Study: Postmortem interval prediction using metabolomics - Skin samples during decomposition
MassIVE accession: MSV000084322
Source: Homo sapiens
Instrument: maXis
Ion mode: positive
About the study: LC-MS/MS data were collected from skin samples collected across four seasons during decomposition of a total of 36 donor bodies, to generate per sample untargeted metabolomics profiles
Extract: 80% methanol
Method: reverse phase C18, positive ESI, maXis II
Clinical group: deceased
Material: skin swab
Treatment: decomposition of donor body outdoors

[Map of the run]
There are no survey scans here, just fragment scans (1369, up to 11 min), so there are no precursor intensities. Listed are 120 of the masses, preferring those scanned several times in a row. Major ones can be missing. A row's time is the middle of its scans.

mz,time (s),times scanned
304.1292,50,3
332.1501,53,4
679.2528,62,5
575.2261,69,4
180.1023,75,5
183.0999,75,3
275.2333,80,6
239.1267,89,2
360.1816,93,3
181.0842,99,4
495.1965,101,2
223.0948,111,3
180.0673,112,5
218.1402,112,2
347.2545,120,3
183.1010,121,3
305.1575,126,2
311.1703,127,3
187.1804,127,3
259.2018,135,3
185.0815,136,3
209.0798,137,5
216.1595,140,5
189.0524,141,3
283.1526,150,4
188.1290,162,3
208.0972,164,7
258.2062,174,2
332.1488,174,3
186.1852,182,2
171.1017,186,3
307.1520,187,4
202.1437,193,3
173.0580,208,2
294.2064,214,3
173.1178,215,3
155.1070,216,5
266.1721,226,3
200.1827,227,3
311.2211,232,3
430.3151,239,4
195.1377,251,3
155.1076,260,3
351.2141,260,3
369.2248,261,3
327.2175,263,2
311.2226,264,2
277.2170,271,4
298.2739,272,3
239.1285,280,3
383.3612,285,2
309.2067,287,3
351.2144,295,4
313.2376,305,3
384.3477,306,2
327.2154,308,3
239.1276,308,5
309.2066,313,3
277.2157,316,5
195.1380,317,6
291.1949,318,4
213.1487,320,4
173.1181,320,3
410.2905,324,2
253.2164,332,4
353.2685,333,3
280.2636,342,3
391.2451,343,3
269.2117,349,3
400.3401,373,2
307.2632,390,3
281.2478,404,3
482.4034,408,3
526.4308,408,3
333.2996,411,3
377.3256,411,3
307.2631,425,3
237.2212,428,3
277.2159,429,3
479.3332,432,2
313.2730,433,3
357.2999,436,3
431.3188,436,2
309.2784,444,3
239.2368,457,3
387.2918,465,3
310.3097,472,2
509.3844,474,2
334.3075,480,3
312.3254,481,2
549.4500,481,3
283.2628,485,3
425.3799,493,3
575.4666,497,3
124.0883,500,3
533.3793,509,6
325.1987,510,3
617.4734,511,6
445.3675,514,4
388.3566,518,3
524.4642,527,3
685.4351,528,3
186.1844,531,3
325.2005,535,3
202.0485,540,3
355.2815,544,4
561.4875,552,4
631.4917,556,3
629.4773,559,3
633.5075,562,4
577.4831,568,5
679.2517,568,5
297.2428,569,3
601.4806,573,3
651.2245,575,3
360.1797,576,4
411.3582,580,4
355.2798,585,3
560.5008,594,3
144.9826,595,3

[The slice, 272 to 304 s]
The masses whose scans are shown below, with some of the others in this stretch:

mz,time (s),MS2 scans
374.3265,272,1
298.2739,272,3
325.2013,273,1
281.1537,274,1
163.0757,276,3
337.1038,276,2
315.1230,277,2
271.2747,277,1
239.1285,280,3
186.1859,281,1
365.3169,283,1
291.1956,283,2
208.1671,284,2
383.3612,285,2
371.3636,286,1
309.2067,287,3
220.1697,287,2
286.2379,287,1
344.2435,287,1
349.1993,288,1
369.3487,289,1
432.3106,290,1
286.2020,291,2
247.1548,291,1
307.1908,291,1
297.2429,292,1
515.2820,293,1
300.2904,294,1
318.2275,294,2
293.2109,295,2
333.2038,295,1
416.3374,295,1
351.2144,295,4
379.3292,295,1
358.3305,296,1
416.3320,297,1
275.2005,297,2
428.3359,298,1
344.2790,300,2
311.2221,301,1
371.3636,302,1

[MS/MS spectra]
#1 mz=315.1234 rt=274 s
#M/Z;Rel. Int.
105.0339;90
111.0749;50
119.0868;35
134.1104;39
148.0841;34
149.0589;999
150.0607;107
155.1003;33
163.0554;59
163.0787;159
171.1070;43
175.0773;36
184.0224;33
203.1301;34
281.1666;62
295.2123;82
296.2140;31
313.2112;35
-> Likely Diethylene glycol dibenzoate, O=C(OCCOCCOC(=O)c1ccccc1)c1ccccc1 (C18H18O5, [M+H]+). A better scan would help confirm this. (p = 0.85).
Annotated peaks: 105.0339: C7H5O+ benzoyl; 149.0589: C9H9O2+ (C9H10O3 lost); 163.0554: C13H7+ (C5H12O5 lost)
Possible structures for C18H18O5 [M+H]+ (probability): 0.85 Diethylene glycol dibenzoate, O=C(OCCOCCOC(=O)c1ccccc1)c1ccccc1; 0.15 something else

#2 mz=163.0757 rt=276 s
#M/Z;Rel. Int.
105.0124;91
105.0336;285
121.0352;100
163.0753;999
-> Ion formula probably C10H11O2+. Possibly formed in the source. (p = 0.83).
Annotated peaks: 105.0336: C7H5O+ (C3H6O lost); 163.0753: precursor

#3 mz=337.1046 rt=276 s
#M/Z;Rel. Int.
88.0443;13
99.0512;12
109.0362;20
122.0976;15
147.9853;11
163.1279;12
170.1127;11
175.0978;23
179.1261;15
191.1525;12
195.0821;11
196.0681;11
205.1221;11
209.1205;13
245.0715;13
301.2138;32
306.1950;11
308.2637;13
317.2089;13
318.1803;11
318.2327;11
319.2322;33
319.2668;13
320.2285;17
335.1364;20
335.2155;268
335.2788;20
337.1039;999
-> Ion formula probably C18H18NaO5+. Another ion of the same compound would help confirm this.

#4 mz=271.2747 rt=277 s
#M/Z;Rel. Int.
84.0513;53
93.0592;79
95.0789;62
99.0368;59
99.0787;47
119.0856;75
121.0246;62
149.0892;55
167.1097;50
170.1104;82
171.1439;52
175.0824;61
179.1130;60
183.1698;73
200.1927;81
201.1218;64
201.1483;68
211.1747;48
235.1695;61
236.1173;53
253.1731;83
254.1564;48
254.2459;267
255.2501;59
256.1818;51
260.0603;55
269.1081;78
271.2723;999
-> Ion formula probably C16H35N2O+. A better scan would help confirm this.

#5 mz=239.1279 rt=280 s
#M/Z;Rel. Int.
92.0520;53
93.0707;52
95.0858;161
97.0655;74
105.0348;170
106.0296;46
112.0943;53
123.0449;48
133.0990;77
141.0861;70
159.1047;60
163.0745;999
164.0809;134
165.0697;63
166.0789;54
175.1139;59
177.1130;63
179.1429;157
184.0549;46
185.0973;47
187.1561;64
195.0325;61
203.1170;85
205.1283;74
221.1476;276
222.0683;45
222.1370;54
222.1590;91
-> C13H19O4+; most likely C13H18O4 as [M+H]+. No structure assigned. A better scan would help confirm this. (p = 0.86).
Annotated peaks: 93.0707: C7H9+ (C6H10O4 lost); 95.0858: C7H11+ (C6H8O4 lost); 97.0655: C6H9O+ (C7H10O3 lost); 105.0348: C7H5O+ (C6H14O3 lost); 123.0449: C7H7O2+ (C6H12O2 lost); 163.0745: C10H11O2+ (C3H8O2 lost); 185.0973: C13H13O+ (3 H2O lost)
Possible structures for C13H18O4 [M+H]+ (probability): 0.31 1-(2-hydroxypropoxy)propan-2-yl benzoate, CC(O)COCC(C)OC(=O)c1ccccc1; 0.07 1-(1-hydroxypropan-2-yloxy)propan-2-yl benzoate, CC(CO)OCC(C)OC(=O)c1ccccc1; 0.62 something else

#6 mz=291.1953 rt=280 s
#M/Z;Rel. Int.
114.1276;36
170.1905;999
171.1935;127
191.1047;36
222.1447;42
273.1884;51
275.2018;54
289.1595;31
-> Ion formula C18H27O3+; adduct and structure open. A better scan would help confirm this. Much of the strong signal is not assigned to this ion.

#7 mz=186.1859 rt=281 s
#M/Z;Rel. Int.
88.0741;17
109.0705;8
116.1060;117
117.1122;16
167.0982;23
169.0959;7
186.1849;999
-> C11H24NO+; most likely C11H23NO as [M+H]+. No structure assigned. (p = 0.96).
Annotated peaks: 88.0741: C4H10NO+ (C7H14 lost); 116.1060: C6H14NO+ (C5H10 lost); 186.1849: precursor
Possible structures for C11H23NO [M+H]+ (probability): 0.27 N-pentylhexanamide, CCCCCNC(=O)CCCCC; 0.04 N-nonylacetamide, CCCCCCCCCNC(C)=O; 0.69 something else

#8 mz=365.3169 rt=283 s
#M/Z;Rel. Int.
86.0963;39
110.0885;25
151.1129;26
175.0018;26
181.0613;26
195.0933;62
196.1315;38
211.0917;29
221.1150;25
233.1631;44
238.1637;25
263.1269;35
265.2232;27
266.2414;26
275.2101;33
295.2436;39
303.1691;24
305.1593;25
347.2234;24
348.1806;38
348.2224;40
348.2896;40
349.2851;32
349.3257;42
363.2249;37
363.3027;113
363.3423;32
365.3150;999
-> Precursor loses NH3 to 348.2896. Ranked ion formulas (unconfirmed): C22H41N2O2+ 0.57. The first would be C22H40N2O2 as [M+H]+. Assuming C22H41N2O2+: fragments: 349.2851 C21H37N2O2+, 348.2896 C22H38NO2+, 196.1315 C11H18NO2+, 151.1129 C10H15O+, 86.0963 C5H12N+.

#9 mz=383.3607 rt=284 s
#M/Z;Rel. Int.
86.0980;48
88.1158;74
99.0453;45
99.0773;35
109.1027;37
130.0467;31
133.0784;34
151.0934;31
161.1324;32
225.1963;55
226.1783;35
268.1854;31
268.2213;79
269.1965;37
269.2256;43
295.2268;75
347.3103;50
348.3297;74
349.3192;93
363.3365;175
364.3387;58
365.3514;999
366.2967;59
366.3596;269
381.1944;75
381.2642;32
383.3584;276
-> Precursor loses H2O to 365.3514. Ranked ion formulas (unconfirmed): C23H47N2O2+ 0.92. The first would be C23H46N2O2 as [M+H]+. Assuming C23H47N2O2+: assigned product ions: 365.3514 C23H45N2O+, 349.3192 C22H41N2O+, 348.3297 C23H42NO+, 225.1963 C13H25N2O+, 99.0453 C5H7O2+, 86.0980 C5H12N+.

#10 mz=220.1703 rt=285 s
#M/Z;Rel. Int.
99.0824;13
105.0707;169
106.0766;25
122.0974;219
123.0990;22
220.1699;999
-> C14H22NO+; most likely C14H21NO as [M+H]+. No structure assigned. (p = 1.00). Class: Fatty Acyls.
Annotated peaks: 105.0707: C8H9+ (C6H13NO lost); 122.0974: C8H12N+ (C6H10O lost); 220.1699: precursor
Possible structures for C14H21NO [M+H]+ (probability): 0.13 3-methyl-N-(2-phenylethyl)pentanamide, CCC(C)CC(=O)NCCc1ccccc1; 0.09 Phenylethylamide 219.2, CCCCCC(=O)NCCc1ccccc1; 0.78 something else

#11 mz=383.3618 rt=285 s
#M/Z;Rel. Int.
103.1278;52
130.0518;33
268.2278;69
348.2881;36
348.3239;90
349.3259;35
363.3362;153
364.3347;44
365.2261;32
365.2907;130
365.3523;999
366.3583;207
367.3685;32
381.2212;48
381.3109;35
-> Ion formula probably C23H47N2O2+. (p = 0.60).
Annotated peaks: 268.2278: C16H30NO2+ (C7H17N lost); 348.3239: C23H42NO+ (H2O + NH3 lost); 365.3523: C23H45N2O+ (H2O lost)

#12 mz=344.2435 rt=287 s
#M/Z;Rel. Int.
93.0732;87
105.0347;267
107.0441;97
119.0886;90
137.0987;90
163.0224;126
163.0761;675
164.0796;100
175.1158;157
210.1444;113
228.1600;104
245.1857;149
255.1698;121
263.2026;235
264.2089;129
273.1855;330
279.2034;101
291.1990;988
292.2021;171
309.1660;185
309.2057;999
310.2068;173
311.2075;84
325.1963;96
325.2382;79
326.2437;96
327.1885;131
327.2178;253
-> Ion formula C18H34NO5+; adduct and structure open. (p = 0.97).
Annotated peaks: 105.0347: C7H5O+; 163.0761: C10H11O2+; 228.1600: C12H22NO3+ (C6H12O2 lost); 263.2026: C17H27O2+; 273.1855: C18H25O2+; 309.2057: C18H29O4+ (H2O + NH3 lost); 327.2178: C18H31O5+ (NH3 lost)

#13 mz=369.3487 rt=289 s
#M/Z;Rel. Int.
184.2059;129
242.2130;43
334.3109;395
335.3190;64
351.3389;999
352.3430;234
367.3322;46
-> A weak lead: FA 18:1;O amide of putrescine, C22H44N2O2, [M+H]+. (p = 0.77).
Annotated peaks: 184.2059: C12H26N+ (C10H19NO2 lost); 242.2130: C14H28NO2+ (C8H17N lost); 334.3109: C22H40NO+ (H2O + NH3 lost); 351.3389: C22H43N2O+ (H2O lost)

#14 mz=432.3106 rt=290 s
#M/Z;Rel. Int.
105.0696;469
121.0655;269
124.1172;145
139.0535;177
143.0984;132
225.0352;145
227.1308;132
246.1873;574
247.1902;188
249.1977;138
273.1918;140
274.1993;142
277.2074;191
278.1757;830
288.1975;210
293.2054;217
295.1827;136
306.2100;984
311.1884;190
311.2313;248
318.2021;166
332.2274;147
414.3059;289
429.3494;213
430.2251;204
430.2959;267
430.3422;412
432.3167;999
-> Ranked ion formulas (unconfirmed): C23H46NO4S+ 0.09.

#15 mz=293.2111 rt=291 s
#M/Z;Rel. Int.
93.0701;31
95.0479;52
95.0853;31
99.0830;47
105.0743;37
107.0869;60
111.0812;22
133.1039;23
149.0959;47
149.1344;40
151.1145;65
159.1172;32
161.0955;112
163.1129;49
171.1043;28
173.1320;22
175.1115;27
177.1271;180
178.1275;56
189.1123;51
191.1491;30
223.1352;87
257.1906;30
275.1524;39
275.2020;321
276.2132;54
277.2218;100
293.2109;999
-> Ion formula C18H29O3+; adduct and structure open. (p = 0.99).
Annotated peaks: 93.0701: C7H9+; 95.0479: C6H7O+ (C12H22O2 lost); 95.0853: C7H11+ (C11H18O3 lost); 107.0869: C8H11+ (C10H18O3 lost); 111.0812: C7H11O+ (C11H18O2 lost); 149.0959: C10H13O+ (C8H16O2 lost); 159.1172: C12H15+ (C6H14O3 lost); 161.0955: C11H13O+ (C7H16O2 lost); 163.1129: C11H15O+ (C7H14O2 lost); 173.1320: C13H17+ (C5H12O3 lost); 175.1115: C12H15O+ (C6H14O2 lost); 177.1271: C12H17O+ (C6H12O2 lost); 223.1352: C13H19O3+ (C5H10 lost); 257.1906: C18H25O+ (2 H2O lost); 275.2020: C18H27O2+ (H2O lost); 293.2109: precursor

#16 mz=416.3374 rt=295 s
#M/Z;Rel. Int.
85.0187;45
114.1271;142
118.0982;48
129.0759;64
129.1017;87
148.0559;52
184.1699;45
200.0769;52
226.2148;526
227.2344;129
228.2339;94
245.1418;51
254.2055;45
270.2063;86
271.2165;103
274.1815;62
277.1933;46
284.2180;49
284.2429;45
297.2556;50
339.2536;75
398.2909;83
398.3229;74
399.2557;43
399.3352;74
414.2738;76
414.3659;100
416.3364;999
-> Ion formula probably C23H46NO5+. A better scan would help confirm this. (p = 0.68).
Annotated peaks: 114.1271: C7H16N+; 184.1699: C11H22NO+; 226.2148: C14H28NO+ (C9H18O4 lost); 228.2339: C14H30NO+ (C9H16O4 lost); 270.2063: C15H28NO3+ (C8H18O2 lost); 297.2556: C22H33+; 339.2536: C20H35O4+; 398.3229: C23H44NO4+ (H2O lost); 416.3364: precursor

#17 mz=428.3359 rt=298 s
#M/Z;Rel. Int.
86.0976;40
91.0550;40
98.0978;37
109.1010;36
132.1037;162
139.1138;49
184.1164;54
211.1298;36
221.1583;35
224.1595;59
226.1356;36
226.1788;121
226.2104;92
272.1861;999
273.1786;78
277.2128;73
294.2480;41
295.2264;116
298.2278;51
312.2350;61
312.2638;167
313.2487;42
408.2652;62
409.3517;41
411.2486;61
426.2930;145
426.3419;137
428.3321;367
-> By mass alone: 132.1037 C6H14NO2+. Ranked ion formulas (unconfirmed): C24H46NO5+ 0.49.

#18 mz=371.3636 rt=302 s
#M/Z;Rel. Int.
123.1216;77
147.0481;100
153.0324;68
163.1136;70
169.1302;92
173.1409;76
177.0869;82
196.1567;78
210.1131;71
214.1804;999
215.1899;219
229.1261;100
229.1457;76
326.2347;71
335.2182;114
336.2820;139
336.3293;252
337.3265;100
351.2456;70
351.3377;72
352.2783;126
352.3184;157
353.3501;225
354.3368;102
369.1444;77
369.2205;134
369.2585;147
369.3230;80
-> Precursor loses NH3 to 354.3368, H2O + NH3 to 336.3293. Ranked ion formulas (unconfirmed): C22H47N2O2+ 0.55. The first would be C22H46N2O2 as [M+H]+. Assuming C22H47N2O2+: fragment formulas: 354.3368 C22H44NO2+, 353.3501 C22H45N2O+, 336.3293 C22H42NO+, 214.1804 C12H24NO2+, 163.1136 C11H15O+.

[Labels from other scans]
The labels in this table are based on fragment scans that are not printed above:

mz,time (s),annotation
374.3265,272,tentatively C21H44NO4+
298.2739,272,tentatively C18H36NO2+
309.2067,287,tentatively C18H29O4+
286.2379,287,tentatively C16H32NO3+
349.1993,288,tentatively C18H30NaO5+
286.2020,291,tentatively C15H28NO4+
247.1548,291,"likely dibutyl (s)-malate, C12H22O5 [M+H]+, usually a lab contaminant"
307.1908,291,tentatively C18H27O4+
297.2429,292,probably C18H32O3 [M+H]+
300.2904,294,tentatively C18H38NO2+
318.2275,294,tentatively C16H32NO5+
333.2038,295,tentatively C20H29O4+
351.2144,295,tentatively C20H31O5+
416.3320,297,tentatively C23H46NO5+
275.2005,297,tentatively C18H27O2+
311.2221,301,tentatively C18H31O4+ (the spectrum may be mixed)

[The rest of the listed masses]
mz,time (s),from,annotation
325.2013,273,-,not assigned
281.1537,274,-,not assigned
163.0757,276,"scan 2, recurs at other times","tentatively C10H11O2+ (perhaps background, or a peak's tail)"
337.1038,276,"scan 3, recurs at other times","tentatively C18H18NaO5+ (perhaps background, or a peak's tail)"
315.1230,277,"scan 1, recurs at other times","likely Diethylene glycol dibenzoate, C18H18O5 [M+H]+, usually a lab contaminant (perhaps background, or a peak's tail)"
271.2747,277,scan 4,tentatively C16H35N2O+
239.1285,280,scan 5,probably C13H18O4 [M+H]+
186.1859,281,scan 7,probably C11H23NO [M+H]+
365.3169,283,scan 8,not assigned
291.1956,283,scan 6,probably C18H27O3+ (the spectrum may be mixed)
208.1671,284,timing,probably [M+Na]+ of the molecule that gives 186.1859 (C11H23NO)
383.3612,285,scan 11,tentatively C23H47N2O2+
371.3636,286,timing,probably [2M+H]+ of the molecule that gives 186.1859 (C11H23NO)
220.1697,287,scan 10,probably C14H21NO [M+H]+
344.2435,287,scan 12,C18H34NO5+
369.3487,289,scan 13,"tentatively FA 18:1;O amide of putrescine, C22H44N2O2 [M+H]+"
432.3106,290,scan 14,not assigned
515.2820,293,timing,"probably [2M+Na]+ of the molecule that gives 247.1548 (likely dibutyl (s)-malate), usually a lab contaminant"
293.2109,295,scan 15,C18H29O3+
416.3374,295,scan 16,tentatively C23H46NO5+
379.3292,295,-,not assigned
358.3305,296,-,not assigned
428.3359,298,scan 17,not assigned
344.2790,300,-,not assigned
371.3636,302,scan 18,not assigned

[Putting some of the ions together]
- At 281 s, 3 masses probably come from one molecule, C11H23NO: 186.1859 [M+H]+, 208.1671 [M+Na]+ and 371.3636 [2M+H]+.
- At 291 s, 2 masses probably come from one molecule, likely dibutyl (s)-malate (C12H22O5), usually a lab contaminant: 247.1548 [M+H]+ and 515.2820 [2M+Na]+.